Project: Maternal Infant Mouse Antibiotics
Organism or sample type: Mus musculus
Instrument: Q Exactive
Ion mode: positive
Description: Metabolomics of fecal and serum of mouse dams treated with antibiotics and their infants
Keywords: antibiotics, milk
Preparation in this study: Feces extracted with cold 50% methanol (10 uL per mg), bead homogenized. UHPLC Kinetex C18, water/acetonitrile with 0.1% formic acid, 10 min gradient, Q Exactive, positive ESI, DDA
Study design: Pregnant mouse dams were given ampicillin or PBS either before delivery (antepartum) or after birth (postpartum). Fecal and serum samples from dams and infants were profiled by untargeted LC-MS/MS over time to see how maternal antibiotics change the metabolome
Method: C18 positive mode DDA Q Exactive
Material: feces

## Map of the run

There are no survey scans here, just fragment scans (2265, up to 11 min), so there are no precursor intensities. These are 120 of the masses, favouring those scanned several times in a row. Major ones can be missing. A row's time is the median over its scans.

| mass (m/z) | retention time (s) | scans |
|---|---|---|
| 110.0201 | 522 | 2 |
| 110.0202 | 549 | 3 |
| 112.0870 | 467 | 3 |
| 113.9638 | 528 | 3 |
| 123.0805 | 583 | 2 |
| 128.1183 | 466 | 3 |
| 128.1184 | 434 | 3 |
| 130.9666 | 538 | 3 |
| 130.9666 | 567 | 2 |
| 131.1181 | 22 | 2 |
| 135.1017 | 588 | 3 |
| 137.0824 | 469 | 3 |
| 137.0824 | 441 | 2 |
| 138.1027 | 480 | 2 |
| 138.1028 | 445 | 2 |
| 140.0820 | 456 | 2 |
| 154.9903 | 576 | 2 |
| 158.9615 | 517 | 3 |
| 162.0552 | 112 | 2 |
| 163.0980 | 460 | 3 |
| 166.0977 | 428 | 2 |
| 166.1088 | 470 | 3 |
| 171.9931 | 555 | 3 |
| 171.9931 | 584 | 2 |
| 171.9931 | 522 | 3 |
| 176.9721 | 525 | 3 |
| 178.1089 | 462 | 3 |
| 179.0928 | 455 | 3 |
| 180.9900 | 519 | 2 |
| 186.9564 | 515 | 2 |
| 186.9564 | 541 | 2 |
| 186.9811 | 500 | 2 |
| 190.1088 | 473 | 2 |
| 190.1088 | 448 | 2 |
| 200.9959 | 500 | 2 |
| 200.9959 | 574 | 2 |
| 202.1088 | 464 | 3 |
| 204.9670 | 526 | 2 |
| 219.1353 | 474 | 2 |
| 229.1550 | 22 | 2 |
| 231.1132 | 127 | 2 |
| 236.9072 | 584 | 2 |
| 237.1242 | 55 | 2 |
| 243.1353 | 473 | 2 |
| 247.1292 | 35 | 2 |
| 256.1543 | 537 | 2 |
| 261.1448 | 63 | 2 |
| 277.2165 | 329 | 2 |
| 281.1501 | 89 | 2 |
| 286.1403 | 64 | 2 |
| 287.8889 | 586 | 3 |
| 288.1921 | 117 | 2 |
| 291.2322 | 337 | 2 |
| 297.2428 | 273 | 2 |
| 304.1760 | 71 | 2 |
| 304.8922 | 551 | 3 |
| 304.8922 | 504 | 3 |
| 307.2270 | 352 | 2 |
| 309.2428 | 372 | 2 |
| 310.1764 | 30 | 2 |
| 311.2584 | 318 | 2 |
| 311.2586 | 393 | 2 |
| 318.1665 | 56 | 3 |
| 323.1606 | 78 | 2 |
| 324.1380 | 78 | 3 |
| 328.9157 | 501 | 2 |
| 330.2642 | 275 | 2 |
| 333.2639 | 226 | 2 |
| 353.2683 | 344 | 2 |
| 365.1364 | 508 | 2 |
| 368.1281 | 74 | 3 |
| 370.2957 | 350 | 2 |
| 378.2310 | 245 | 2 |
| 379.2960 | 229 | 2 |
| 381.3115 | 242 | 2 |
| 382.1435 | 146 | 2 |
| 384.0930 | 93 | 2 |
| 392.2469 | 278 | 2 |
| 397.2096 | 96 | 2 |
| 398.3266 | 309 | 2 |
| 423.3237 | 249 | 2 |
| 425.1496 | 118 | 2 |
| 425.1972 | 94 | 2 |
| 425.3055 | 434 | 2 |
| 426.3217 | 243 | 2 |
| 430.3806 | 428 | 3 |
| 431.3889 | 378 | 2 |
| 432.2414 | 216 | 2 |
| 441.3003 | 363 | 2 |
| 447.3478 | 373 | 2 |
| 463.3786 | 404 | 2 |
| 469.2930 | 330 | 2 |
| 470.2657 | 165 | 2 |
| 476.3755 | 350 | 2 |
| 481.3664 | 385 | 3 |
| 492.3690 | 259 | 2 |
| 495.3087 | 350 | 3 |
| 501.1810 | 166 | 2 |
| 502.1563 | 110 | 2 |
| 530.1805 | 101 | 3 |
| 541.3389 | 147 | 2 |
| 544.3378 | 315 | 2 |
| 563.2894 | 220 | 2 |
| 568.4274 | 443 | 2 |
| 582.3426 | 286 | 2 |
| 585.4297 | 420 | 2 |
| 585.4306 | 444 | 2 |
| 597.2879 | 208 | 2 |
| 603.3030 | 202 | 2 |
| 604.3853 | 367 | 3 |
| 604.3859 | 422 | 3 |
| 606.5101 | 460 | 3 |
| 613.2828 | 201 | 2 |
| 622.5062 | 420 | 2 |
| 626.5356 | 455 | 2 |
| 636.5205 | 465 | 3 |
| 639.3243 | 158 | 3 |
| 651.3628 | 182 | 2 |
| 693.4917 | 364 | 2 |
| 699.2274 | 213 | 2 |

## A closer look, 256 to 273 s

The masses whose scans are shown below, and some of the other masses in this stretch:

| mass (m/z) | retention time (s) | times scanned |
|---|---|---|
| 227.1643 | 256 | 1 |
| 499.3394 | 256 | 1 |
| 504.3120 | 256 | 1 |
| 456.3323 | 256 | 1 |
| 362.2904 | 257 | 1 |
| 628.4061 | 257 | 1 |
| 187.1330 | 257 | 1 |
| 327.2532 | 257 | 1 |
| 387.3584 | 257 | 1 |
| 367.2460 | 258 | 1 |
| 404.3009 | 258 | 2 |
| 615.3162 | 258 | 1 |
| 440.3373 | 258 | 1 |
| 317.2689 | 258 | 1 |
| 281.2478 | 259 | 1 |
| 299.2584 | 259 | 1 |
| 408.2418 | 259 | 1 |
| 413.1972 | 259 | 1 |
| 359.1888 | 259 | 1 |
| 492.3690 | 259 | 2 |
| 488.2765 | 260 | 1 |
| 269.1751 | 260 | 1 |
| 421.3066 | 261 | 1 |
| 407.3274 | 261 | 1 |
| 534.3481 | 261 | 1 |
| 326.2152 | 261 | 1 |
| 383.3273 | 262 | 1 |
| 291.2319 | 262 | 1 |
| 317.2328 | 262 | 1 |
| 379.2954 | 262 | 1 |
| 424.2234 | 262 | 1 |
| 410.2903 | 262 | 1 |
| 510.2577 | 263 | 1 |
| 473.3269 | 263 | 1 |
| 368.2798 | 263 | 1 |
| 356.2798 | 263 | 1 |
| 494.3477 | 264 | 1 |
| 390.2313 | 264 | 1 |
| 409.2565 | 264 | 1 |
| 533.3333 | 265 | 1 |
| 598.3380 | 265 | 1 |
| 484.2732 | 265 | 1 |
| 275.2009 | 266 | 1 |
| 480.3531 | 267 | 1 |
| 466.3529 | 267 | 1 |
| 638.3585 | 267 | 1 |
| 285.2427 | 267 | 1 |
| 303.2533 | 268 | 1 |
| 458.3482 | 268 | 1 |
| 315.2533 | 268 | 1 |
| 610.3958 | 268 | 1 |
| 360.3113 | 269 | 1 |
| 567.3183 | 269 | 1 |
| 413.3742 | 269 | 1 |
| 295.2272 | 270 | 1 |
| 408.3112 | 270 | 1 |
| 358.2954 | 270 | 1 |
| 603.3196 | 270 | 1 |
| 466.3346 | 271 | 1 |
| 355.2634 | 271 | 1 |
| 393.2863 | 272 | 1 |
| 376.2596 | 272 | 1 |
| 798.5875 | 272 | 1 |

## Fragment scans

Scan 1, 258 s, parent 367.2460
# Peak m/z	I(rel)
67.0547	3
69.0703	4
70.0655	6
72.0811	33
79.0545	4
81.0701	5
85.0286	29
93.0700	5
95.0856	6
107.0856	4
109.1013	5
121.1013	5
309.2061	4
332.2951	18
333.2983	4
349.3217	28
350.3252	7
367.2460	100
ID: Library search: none. Formula: undetermined. By mass alone: 121.1013 C9H13+, 109.1013 C8H13+, 107.0856 C8H11+, 95.0856 C7H11+, 93.0700 C7H9+, 85.0286 C4H5O2+, 81.0701 C6H9+, 79.0545 C6H7+, 72.0811 C4H10N+, 70.0655 C4H8N+, 69.0703 C5H9+, 67.0547 C5H7+.

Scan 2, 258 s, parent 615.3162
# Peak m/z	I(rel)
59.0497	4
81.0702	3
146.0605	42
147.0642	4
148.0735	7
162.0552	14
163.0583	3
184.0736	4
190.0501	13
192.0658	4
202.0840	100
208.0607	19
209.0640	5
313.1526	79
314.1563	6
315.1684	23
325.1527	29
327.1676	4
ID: [M+Na]+ of C33H44N4O6; best candidate, uncertain: Urobilinogen, CCC1=C(C)C(Cc2[nH]c(Cc3[nH]c(CC4NC(=O)C(C)=C4CC)c(C)c3CCC(=O)O)c(CCC(=O)O)c2C)NC1=O. Estimated probability 0.53. Class: Tetrapyrroles and derivatives.
Annotated peaks: 146.0605 C9H8NO+; 148.0735 C7H11NNaO+; 162.0552 C9H8NO2+; 190.0501 C10H8NO3+; 202.0840 C10H13NNaO2+; 208.0607 C10H10NO4+; 313.1526 C16H22N2NaO3+; 315.1684 C16H24N2NaO3+; 325.1527 C17H22N2NaO3+
Structure candidates for C33H44N4O6 [M+Na]+, most likely first: Urobilinogen, CCC1=C(C)C(Cc2[nH]c(Cc3[nH]c(CC4NC(=O)C(C)=C4CC)c(C)c3CCC(=O)O)c(CCC(=O)O)c2C)NC1=O (0.53); CCC1=C(C)C(Cc2[nH]c(Cc3[nH]c(CC4NC(=O)C(CC)=C4C)c(C)c3CCC(=O)O)c(CCC(=O)O)c2C)NC1=O (0.16); other (0.31)

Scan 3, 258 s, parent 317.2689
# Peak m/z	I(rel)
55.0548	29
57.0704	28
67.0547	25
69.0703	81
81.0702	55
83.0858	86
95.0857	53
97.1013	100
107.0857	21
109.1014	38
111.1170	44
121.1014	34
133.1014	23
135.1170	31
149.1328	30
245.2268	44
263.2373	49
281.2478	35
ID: Likely 9,10-Dihydroxystearic acid, CCCCCCCCC(O)C(O)CCCCCCCC(=O)O or a close isomer (C18H36O4, [M+H]+). Estimated probability 0.84. Class: Fatty Acyls.
Annotated peaks: 55.0548 C4H7+; 57.0704 C4H9+; 67.0547 C5H7+; 69.0703 C5H9+; 81.0702 C6H9+; 83.0858 C6H11+; 95.0857 C7H11+; 97.1013 C7H13+; 107.0857 C8H11+; 109.1014 C8H13+; 111.1170 C8H15+; 121.1014 C9H13+; 133.1014 C10H13+; 135.1170 C10H15+; 149.1328 C11H17+; 245.2268 C18H29+; 263.2373 C18H31O+ loss of 3 H2O; 281.2478 C18H33O2+ loss of 2 H2O

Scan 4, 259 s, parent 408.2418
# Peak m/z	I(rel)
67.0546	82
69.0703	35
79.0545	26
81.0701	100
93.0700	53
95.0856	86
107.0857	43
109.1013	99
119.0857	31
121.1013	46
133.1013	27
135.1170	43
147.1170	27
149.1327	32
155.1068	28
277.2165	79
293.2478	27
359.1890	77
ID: Ion C19H38NO6S+, likely [M+NH4]+ of C19H34O6S; structure open. Estimated probability 0.79.
Annotated peaks: 67.0546 C5H7+; 69.0703 C5H9+; 79.0545 C6H7+; 81.0701 C6H9+; 93.0700 C7H9+; 95.0856 C7H11+; 107.0857 C8H11+; 109.1013 C8H13+; 119.0857 C9H11+; 121.1013 C9H13+; 133.1013 C10H13+; 135.1170 C10H15+; 147.1170 C11H15+; 149.1327 C11H17+; 155.1068 C9H15O2+; 277.2165 C18H29O2+; 359.1890 C18H31O5S+

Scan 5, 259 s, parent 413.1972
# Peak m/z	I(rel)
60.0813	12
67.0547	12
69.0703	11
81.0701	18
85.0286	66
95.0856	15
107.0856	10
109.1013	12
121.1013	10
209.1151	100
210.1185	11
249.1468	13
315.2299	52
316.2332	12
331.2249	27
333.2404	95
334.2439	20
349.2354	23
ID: Elutes with scan 4, and together they fit one molecule, C19H34O6S, as [M+NH4]+ there and [M+Na]+ here. That would make the ion C19H34NaO6S+.
Annotated peaks: 67.0547 C5H7+; 69.0703 C5H9+; 81.0701 C6H9+; 85.0286 C4H5O2+; 95.0856 C7H11+; 107.0856 C8H11+; 109.1013 C8H13+; 121.1013 C9H13+; 209.1151 C10H18NaO3+; 249.1468 C13H22NaO3+; 315.2299 C19H32NaO2+ loss of H2O4S; 331.2249 C19H32NaO3+ loss of H2O3S; 333.2404 C19H34NaO3+ loss of SO3; 349.2354 C19H34NaO4+ loss of O2S

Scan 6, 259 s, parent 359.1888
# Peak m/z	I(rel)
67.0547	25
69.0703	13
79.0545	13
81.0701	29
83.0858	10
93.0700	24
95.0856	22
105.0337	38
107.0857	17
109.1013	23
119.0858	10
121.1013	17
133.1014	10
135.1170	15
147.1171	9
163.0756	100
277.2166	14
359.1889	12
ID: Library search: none. Formula candidates: C18H31O5S+, score 0.26; C21H28ClN2O+, score 0.19. By mass alone: 147.1171 C11H15+, 135.1170 C10H15+, 133.1014 C10H13+, 121.1013 C9H13+, 119.0858 C9H11+, 109.1013 C8H13+, 107.0857 C8H11+, 95.0856 C7H11+, 93.0700 C7H9+, 83.0858 C6H11+, 81.0701 C6H9+, 79.0545 C6H7+, 69.0703 C5H9+, 67.0547 C5H7+.

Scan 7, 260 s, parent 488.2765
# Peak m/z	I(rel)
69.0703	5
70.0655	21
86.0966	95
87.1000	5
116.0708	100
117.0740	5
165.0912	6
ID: Ion formula probably C26H38N3O6+. Estimated probability 0.88. Class: Carboxylic acids and derivatives.
Annotated peaks: 69.0703 C5H9+; 70.0655 C4H8N+; 86.0966 C5H12N+; 116.0708 C5H10NO2+; 165.0912 C10H13O2+

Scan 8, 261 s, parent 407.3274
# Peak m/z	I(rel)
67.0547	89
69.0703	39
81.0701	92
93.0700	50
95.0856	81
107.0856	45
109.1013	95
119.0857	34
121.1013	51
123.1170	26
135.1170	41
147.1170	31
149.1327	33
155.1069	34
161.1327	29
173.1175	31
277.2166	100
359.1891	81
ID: Ion formula probably C24H43N2O3+. Estimated probability 0.57.
Annotated peaks: 67.0547 C5H7+; 69.0703 C5H9+; 81.0701 C6H9+; 93.0700 C7H9+; 95.0856 C7H11+; 107.0856 C8H11+; 109.1013 C8H13+; 119.0857 C9H11+; 121.1013 C9H13+; 123.1170 C9H15+; 135.1170 C10H15+; 147.1170 C11H15+; 149.1327 C11H17+; 155.1069 C9H15O2+; 161.1327 C12H17+; 173.1175 C9H17O3+; 277.2166 C18H29O2+

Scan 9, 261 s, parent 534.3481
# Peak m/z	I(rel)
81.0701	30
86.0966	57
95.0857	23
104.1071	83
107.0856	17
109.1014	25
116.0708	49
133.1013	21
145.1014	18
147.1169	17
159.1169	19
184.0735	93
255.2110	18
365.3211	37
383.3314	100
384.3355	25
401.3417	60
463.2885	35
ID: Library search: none. Formula: undetermined. By mass alone: 159.1169 C12H15+, 147.1169 C11H15+, 145.1014 C11H13+, 133.1013 C10H13+, 116.0708 C5H10NO2+, 109.1014 C8H13+, 107.0856 C8H11+, 104.1071 C5H14NO+, 95.0857 C7H11+, 86.0966 C5H12N+, 81.0701 C6H9+.

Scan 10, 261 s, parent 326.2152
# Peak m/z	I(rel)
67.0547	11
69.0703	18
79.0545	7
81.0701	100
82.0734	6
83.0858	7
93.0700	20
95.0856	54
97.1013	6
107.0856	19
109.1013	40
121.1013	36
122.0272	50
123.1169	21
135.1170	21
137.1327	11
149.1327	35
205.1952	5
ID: Likely S-farnesylcysteine, CC(C)=CCCC(C)=CCCC(C)=CCSCC(N)C(=O)O (C18H31NO2S, [M+H]+). Estimated probability 0.70. Class: Prenol lipids.
Annotated peaks: 67.0547 C5H7+; 69.0703 C5H9+ (*CC=C(C)C); 79.0545 C6H7+; 81.0701 C6H9+; 83.0858 C6H11+ (*CCC=C(C)C); 93.0700 C7H9+; 95.0856 C7H11+; 97.1013 C7H13+; 107.0856 C8H11+; 109.1013 C8H13+; 121.1013 C9H13+; 122.0272 C3H8NO2S+; 123.1169 C9H15+ (*C=C(C)CCC=C(C)C); 135.1170 C10H15+; 137.1327 C10H17+ (*CC=C(C)CCC=C(C)C); 149.1327 C11H17+; 205.1952 C15H25+ (*CC=C(C)CCC=C(C)CCC=C(C)C)
Structure candidates for C18H31NO2S [M+H]+, most likely first: S-farnesylcysteine, CC(C)=CCCC(C)=CCCC(C)=CCSCC(N)C(=O)O (0.70); CC(C)=CCCC(C)=CCCC(C)=CCNC(CS)C(=O)O (0.08); other (0.22)

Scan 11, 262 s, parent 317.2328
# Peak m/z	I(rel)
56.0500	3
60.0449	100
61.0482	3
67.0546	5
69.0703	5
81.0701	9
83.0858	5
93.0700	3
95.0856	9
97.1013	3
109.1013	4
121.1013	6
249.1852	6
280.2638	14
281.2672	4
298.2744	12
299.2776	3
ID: Ion C17H33O5+, likely [M+H]+ of C17H32O5; structure open. Much of the strong signal is not assigned to this ion.

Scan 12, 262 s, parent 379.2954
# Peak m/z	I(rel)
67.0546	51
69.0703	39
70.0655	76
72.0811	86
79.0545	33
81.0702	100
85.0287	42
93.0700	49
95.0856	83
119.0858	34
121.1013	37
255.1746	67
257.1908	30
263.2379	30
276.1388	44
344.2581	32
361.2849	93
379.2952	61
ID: Ion C22H39N2O3+, likely [M+H]+ of C22H38N2O3; structure open. This scan alone may not settle the call. Estimated probability 0.75.
Annotated peaks: 67.0546 C5H7+; 69.0703 C5H9+; 70.0655 C4H8N+; 72.0811 C4H10N+; 79.0545 C6H7+; 81.0702 C6H9+; 85.0287 C4H5O2+; 93.0700 C7H9+; 95.0856 C7H11+; 119.0858 C9H11+; 121.1013 C9H13+; 263.2379 C18H31O+; 344.2581 C22H34NO2+ loss of H2O + NH3; 361.2849 C22H37N2O2+ loss of H2O; 379.2952 precursor

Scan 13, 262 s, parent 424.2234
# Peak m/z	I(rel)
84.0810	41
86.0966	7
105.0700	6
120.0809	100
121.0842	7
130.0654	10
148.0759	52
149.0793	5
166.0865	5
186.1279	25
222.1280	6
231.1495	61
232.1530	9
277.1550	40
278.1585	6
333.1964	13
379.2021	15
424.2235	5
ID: Ion C24H30N3O4+, likely [M+H]+ of C24H29N3O4; structure open. Estimated probability 0.78. Class: Carboxylic acids and derivatives.
Annotated peaks: 84.0810 C5H10N+; 86.0966 C5H12N+; 105.0700 C8H9+; 120.0809 C8H10N+; 130.0654 C9H8N+; 148.0759 C9H10NO+; 166.0865 C9H12NO2+; 186.1279 C13H16N+; 222.1280 C16H16N+; 231.1495 C14H19N2O+; 277.1550 C15H21N2O3+; 333.1964 C22H25N2O+ loss of C2H5NO3; 379.2021 C23H27N2O3+ loss of CH3NO; 424.2235 precursor

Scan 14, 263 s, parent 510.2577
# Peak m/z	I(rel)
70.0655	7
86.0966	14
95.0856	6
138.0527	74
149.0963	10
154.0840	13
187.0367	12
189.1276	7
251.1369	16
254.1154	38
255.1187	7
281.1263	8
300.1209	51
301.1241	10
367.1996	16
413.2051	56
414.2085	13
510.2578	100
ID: Ion C26H37N3NaO6+, likely [M+Na]+ of C26H37N3O6; structure open. Estimated probability 0.72.
Annotated peaks: 70.0655 C4H8N+; 86.0966 C5H12N+; 95.0856 C7H11+; 138.0527 C5H9NNaO2+; 149.0963 C10H13O+; 154.0840 C6H13NNaO2+; 187.0367 C9H8NaO3+; 189.1276 C13H17O+; 251.1369 C11H20N2NaO3+; 254.1154 C14H17NNaO2+; 281.1263 C15H18N2NaO2+; 300.1209 C15H19NNaO4+; 367.1996 C20H28N2NaO3+; 413.2051 C21H30N2NaO5+ loss of C5H7NO; 510.2578 precursor

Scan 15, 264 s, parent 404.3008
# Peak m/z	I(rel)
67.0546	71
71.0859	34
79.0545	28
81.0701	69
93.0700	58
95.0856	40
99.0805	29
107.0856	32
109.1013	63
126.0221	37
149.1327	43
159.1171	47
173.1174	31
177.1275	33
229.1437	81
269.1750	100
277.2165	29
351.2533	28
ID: Ion C21H42NO6+, likely [M+NH4]+ of C21H38O6; structure open. Estimated probability 0.95.
Annotated peaks: 67.0546 C5H7+; 71.0859 C5H11+; 79.0545 C6H7+; 81.0701 C6H9+; 93.0700 C7H9+; 95.0856 C7H11+; 99.0805 C6H11O+; 107.0856 C8H11+; 109.1013 C8H13+; 149.1327 C11H17+; 159.1171 C12H15+; 173.1174 C9H17O3+; 177.1275 C12H17O+; 229.1437 C12H21O4+; 277.2165 C18H29O2+; 351.2533 C21H35O4+ loss of 2 H2O + NH3

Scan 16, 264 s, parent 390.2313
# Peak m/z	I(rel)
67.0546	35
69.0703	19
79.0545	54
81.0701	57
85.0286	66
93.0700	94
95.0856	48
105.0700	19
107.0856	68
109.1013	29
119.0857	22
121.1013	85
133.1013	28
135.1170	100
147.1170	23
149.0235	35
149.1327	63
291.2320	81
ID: Ion formula probably C19H36NO5S+. Another ion of the same compound would help confirm this. Estimated probability 0.62.
Annotated peaks: 67.0546 C5H7+; 69.0703 C5H9+; 79.0545 C6H7+; 81.0701 C6H9+; 85.0286 C4H5O2+; 93.0700 C7H9+; 95.0856 C7H11+; 105.0700 C8H9+; 107.0856 C8H11+; 109.1013 C8H13+; 119.0857 C9H11+; 121.1013 C9H13+; 133.1013 C10H13+; 135.1170 C10H15+; 147.1170 C11H15+; 149.0235 C8H5O3+; 149.1327 C11H17+; 291.2320 C19H31O2+

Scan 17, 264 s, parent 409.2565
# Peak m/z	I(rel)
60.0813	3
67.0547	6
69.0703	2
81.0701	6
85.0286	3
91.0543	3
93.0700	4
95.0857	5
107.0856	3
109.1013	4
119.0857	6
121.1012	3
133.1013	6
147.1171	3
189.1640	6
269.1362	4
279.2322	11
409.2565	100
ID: Ion C21H38NaO6+, likely [M+Na]+ of C21H38O6; structure open. Another ion of the same compound would help confirm this. Estimated probability 0.84.
Annotated peaks: 67.0547 C5H7+; 69.0703 C5H9+; 81.0701 C6H9+; 85.0286 C4H5O2+; 91.0543 C7H7+; 93.0700 C7H9+; 95.0857 C7H11+; 107.0856 C8H11+; 109.1013 C8H13+; 119.0857 C9H11+; 121.1012 C9H13+; 133.1013 C10H13+; 147.1171 C11H15+; 189.1640 C14H21+; 269.1362 C12H22NaO5+; 279.2322 C18H31O2+; 409.2565 precursor

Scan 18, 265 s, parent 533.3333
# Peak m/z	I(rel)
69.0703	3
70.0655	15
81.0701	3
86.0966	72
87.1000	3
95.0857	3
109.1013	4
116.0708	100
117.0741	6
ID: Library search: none. Formula: undetermined. By mass alone: 116.0708 C5H10NO2+, 86.0966 C5H12N+, 70.0655 C4H8N+.

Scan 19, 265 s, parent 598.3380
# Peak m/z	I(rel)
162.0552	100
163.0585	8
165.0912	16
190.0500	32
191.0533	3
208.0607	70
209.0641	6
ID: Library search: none. Formula candidates: C34H48NO8+, score 0.65. Under C34H48NO8+: fragments: 208.0607 C10H10NO4+, 190.0500 C10H8NO3+, 165.0912 C10H13O2+, 162.0552 C9H8NO2+.

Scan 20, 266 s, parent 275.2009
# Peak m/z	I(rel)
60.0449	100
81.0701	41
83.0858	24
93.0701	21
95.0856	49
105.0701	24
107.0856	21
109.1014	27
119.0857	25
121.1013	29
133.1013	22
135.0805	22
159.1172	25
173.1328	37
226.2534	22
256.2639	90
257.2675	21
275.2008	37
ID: Composition C18H27O2+; not identified further. Estimated probability 1.00.
Annotated peaks: 81.0701 C6H9+; 83.0858 C6H11+; 93.0701 C7H9+; 95.0856 C7H11+; 105.0701 C8H9+; 107.0856 C8H11+; 109.1014 C8H13+; 119.0857 C9H11+; 121.1013 C9H13+; 133.1013 C10H13+; 135.0805 C9H11O+; 159.1172 C12H15+; 173.1328 C13H17+; 275.2008 precursor

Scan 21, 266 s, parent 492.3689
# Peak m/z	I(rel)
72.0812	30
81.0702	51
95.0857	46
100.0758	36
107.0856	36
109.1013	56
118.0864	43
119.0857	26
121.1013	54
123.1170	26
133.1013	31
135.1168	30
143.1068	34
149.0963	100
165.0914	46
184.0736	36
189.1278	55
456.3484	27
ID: Level 4: C29H50NO5+.
Annotated peaks: 72.0812 C4H10N+; 81.0702 C6H9+; 95.0857 C7H11+; 100.0758 C5H10NO+; 107.0856 C8H11+; 109.1013 C8H13+; 118.0864 C5H12NO2+; 119.0857 C9H11+; 121.1013 C9H13+; 123.1170 C9H15+; 133.1013 C10H13+; 135.1168 C10H15+; 143.1068 C8H15O2+; 149.0963 C10H13O+; 165.0914 C10H13O2+; 189.1278 C13H17O+; 456.3484 C29H46NO3+ loss of 2 H2O

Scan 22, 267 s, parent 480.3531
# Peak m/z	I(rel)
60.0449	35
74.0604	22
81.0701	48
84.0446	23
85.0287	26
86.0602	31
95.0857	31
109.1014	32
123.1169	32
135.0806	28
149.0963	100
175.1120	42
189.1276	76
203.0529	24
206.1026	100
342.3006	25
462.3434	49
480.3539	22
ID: Ion formula probably C24H50NO8+. This scan alone may not settle the call. Estimated probability 0.90.
Annotated peaks: 60.0449 C2H6NO+; 74.0604 C3H8NO+; 81.0701 C6H9+; 84.0446 C4H6NO+; 85.0287 C4H5O2+; 86.0602 C4H8NO+; 95.0857 C7H11+; 109.1014 C8H13+; 123.1169 C9H15+; 135.0806 C9H11O+; 149.0963 C10H13O+; 175.1120 C12H15O+; 189.1276 C13H17O+; 206.1026 C8H16NO5+; 342.3006 C20H40NO3+; 462.3434 C24H48NO7+ loss of H2O; 480.3539 precursor

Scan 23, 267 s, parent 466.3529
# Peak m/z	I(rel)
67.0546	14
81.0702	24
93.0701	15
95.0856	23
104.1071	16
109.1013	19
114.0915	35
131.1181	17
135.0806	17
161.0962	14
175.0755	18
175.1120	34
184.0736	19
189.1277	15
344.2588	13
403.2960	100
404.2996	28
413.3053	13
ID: Composition C27H48NO5+; not identified further. Estimated probability 0.97. Class: Steroids and steroid derivatives. This scan alone may not settle the call.
Annotated peaks: 67.0546 C5H7+; 81.0702 C6H9+; 93.0701 C7H9+; 95.0856 C7H11+; 109.1013 C8H13+; 135.0806 C9H11O+; 161.0962 C11H13O+; 175.0755 C11H11O2+; 175.1120 C12H15O+; 189.1277 C13H17O+; 413.3053 C27H41O3+ loss of 2 H2O + NH3

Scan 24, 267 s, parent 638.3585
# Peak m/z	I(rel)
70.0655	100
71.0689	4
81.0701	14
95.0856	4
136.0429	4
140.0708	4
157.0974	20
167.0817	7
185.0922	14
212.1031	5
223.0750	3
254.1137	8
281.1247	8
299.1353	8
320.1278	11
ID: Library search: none. Formula: undetermined. By mass alone: 167.0817 C8H11N2O2+, 157.0974 C7H13N2O2+, 81.0701 C6H9+, 70.0655 C4H8N+.

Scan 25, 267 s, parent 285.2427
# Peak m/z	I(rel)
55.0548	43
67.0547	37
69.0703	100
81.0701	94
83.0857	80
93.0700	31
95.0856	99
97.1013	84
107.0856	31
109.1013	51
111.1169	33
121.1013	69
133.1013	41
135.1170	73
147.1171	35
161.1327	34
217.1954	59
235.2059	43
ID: Composition C17H33O3+; not identified further. Estimated probability 1.00. Class: Fatty Acyls.
Annotated peaks: 55.0548 C4H7+; 67.0547 C5H7+; 69.0703 C5H9+; 81.0701 C6H9+; 83.0857 C6H11+; 93.0700 C7H9+; 95.0856 C7H11+; 97.1013 C7H13+; 107.0856 C8H11+; 109.1013 C8H13+; 111.1169 C8H15+; 121.1013 C9H13+; 133.1013 C10H13+; 135.1170 C10H15+; 147.1171 C11H15+; 217.1954 C16H25+; 235.2059 C16H27O+

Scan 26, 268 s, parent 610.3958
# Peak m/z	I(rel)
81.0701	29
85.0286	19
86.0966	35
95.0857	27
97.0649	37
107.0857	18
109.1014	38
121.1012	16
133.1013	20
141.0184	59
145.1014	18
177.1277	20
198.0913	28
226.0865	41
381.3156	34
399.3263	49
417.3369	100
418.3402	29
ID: Composition C33H56NO9+; not identified further. Estimated probability 0.99. Class: Steroids and steroid derivatives.
Annotated peaks: 81.0701 C6H9+; 85.0286 C4H5O2+; 95.0857 C7H11+; 97.0649 C6H9O+; 107.0857 C8H11+; 109.1014 C8H13+; 121.1012 C9H13+; 133.1013 C10H13+; 141.0184 C6H5O4+; 145.1014 C11H13+; 177.1277 C12H17O+; 198.0913 C13H12NO+; 226.0865 C14H12NO2+; 381.3156 C27H41O+; 399.3263 C27H43O2+; 417.3369 C27H45O3+

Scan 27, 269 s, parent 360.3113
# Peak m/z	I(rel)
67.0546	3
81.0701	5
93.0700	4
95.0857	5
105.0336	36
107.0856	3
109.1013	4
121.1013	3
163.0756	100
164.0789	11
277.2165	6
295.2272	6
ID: Ion formula probably C20H42NO4+. The call may need more than this one scan.

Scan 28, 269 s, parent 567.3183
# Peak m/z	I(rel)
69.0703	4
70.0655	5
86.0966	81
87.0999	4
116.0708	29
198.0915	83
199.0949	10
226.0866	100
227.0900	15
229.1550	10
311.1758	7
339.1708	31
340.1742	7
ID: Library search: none. Formula candidates: C31H43N4O6+, score 0.17. By mass alone: 116.0708 C5H10NO2+, 86.0966 C5H12N+.

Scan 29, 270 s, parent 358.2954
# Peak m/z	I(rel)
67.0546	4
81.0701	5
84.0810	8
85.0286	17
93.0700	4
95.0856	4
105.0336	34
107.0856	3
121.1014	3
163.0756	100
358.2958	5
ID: Ion formula probably C20H40NO4+. This scan alone may not settle the call. Estimated probability 0.79.
Annotated peaks: 81.0701 C6H9+; 84.0810 C5H10N+; 85.0286 C4H5O2+; 95.0856 C7H11+; 105.0336 C7H5O+; 163.0756 C10H11O2+; 358.2958 precursor

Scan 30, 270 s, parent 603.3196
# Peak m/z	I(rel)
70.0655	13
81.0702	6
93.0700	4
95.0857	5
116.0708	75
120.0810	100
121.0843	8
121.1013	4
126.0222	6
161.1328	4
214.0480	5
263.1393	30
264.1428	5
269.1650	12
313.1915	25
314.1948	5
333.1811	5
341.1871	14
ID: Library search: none. Formula: undetermined. By mass alone: 120.0810 C8H10N+, 116.0708 C5H10NO2+, 81.0702 C6H9+, 70.0655 C4H8N+.

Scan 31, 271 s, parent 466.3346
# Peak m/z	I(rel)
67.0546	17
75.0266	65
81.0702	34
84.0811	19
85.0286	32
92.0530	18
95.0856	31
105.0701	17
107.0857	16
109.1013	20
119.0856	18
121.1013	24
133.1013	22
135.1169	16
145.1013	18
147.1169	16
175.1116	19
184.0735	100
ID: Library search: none. Formula: undetermined. By mass alone: 147.1169 C11H15+, 145.1013 C11H13+, 135.1169 C10H15+, 133.1013 C10H13+, 121.1013 C9H13+, 119.0856 C9H11+, 109.1013 C8H13+, 107.0857 C8H11+, 105.0701 C8H9+, 95.0856 C7H11+, 85.0286 C4H5O2+, 84.0811 C5H10N+, 81.0702 C6H9+, 67.0546 C5H7+.

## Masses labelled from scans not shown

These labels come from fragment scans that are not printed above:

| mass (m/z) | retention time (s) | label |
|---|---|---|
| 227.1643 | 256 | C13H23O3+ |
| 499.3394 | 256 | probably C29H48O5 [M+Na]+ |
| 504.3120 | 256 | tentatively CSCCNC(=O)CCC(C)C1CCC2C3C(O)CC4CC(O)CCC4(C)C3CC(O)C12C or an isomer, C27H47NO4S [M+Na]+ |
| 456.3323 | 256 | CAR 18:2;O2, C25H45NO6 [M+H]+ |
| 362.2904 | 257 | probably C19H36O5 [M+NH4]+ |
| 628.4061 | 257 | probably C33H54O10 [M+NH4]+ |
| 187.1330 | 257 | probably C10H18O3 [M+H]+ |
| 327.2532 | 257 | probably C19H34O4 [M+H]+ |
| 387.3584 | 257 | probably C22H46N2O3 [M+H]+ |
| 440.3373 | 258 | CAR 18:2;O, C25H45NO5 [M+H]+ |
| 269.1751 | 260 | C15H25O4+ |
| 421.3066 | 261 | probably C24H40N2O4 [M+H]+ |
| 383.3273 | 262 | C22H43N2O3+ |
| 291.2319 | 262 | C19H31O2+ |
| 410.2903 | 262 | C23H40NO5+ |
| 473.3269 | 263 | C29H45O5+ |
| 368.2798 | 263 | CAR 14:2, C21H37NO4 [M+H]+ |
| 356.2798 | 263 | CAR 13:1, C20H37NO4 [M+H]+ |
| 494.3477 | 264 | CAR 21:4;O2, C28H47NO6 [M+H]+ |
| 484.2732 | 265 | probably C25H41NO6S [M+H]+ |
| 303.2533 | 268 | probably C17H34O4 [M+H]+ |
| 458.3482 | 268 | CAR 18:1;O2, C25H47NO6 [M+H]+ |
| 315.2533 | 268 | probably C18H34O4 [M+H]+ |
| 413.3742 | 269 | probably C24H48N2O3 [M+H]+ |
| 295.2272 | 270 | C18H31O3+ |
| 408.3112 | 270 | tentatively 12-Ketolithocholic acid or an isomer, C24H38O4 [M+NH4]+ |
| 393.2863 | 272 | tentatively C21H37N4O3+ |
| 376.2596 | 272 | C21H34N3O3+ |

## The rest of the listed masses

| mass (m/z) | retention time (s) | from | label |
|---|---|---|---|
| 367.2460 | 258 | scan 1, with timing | probably [M+Na]+ of the molecule that gives 362.2904 (C19H36O5) |
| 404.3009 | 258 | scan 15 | probably C21H38O6 [M+NH4]+ |
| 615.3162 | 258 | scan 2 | tentatively Urobilinogen, C33H44N4O6 [M+Na]+ |
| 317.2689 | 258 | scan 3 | likely 9,10-Dihydroxystearic acid or an isomer, C18H36O4 [M+H]+ |
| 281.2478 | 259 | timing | probably [M+H-2H2O]+ of the molecule that gives 317.2689 (likely 9,10-Dihydroxystearic acid or an isomer) |
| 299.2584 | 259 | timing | probably [M+H-H2O]+ of the molecule that gives 317.2689 (likely 9,10-Dihydroxystearic acid or an isomer) |
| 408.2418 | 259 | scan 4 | probably C19H34O6S [M+NH4]+ |
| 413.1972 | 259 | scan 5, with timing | probably [M+Na]+ of the molecule that gives 408.2418 (C19H34O6S) |
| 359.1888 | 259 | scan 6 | unknown |
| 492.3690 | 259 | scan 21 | C29H50NO5+ |
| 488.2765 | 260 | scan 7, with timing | probably [M+H]+ of the molecule that gives 510.2577 (C26H37N3O6) |
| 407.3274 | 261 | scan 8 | tentatively C24H43N2O3+ |
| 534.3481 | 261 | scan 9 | unknown |
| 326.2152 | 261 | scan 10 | likely S-farnesylcysteine, C18H31NO2S [M+H]+ |
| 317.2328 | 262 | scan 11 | probably C17H32O5 [M+H]+ (the spectrum may be mixed) |
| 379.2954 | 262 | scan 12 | probably C22H38N2O3 [M+H]+ |
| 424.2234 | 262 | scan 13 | probably C24H29N3O4 [M+H]+ |
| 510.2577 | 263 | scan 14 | probably C26H37N3O6 [M+Na]+ |
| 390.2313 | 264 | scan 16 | tentatively C19H36NO5S+ |
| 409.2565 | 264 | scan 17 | probably C21H38O6 [M+Na]+ |
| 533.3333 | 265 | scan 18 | unknown |
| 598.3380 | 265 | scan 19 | unknown |
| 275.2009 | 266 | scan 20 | C18H27O2+ |
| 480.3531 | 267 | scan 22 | tentatively C24H50NO8+ |
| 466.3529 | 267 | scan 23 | probably C27H48NO5+ |
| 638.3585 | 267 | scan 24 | unknown |
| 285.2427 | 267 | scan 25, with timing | probably [M+H-H2O]+ of the molecule that gives 303.2533 (C17H34O4) |
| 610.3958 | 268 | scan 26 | C33H56NO9+ |
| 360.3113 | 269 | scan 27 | tentatively C20H42NO4+ |
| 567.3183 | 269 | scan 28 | unknown |
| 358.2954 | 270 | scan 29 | tentatively C20H40NO4+ |
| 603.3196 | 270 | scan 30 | unknown |
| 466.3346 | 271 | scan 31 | unknown |
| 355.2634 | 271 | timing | probably [M+H-2H2O]+ of the molecule that gives 408.3112 (tentatively 12-Ketolithocholic acid or an isomer) |
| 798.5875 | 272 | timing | probably [2M+NH4]+ of the molecule that gives 408.3112 (tentatively 12-Ketolithocholic acid or an isomer) |

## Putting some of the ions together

- At 257 s, 2 masses probably come from one molecule, C19H36O5: 362.2904 [M+NH4]+ and 367.2460 [M+Na]+.
- At 258 s, 3 masses probably come from one molecule, likely 9,10-Dihydroxystearic acid or an isomer (C18H36O4): 317.2689 [M+H]+, 299.2584 [M+H-H2O]+ and 281.2478 [M+H-2H2O]+.
- At 259 s, 2 masses probably come from one molecule, C19H34O6S: 408.2418 [M+NH4]+ and 413.1972 [M+Na]+.
- At 263 s, 2 masses probably come from one molecule, C26H37N3O6: 510.2577 [M+Na]+ and 488.2765 [M+H]+.
- At 268 s, 2 masses probably come from one molecule, C17H34O4: 303.2533 [M+H]+ and 285.2427 [M+H-H2O]+.
- At 270 s, 3 masses probably come from one molecule, tentatively 12-Ketolithocholic acid or an isomer (C24H38O4): 408.3112 [M+NH4]+, 355.2634 [M+H-2H2O]+ and 798.5875 [2M+NH4]+.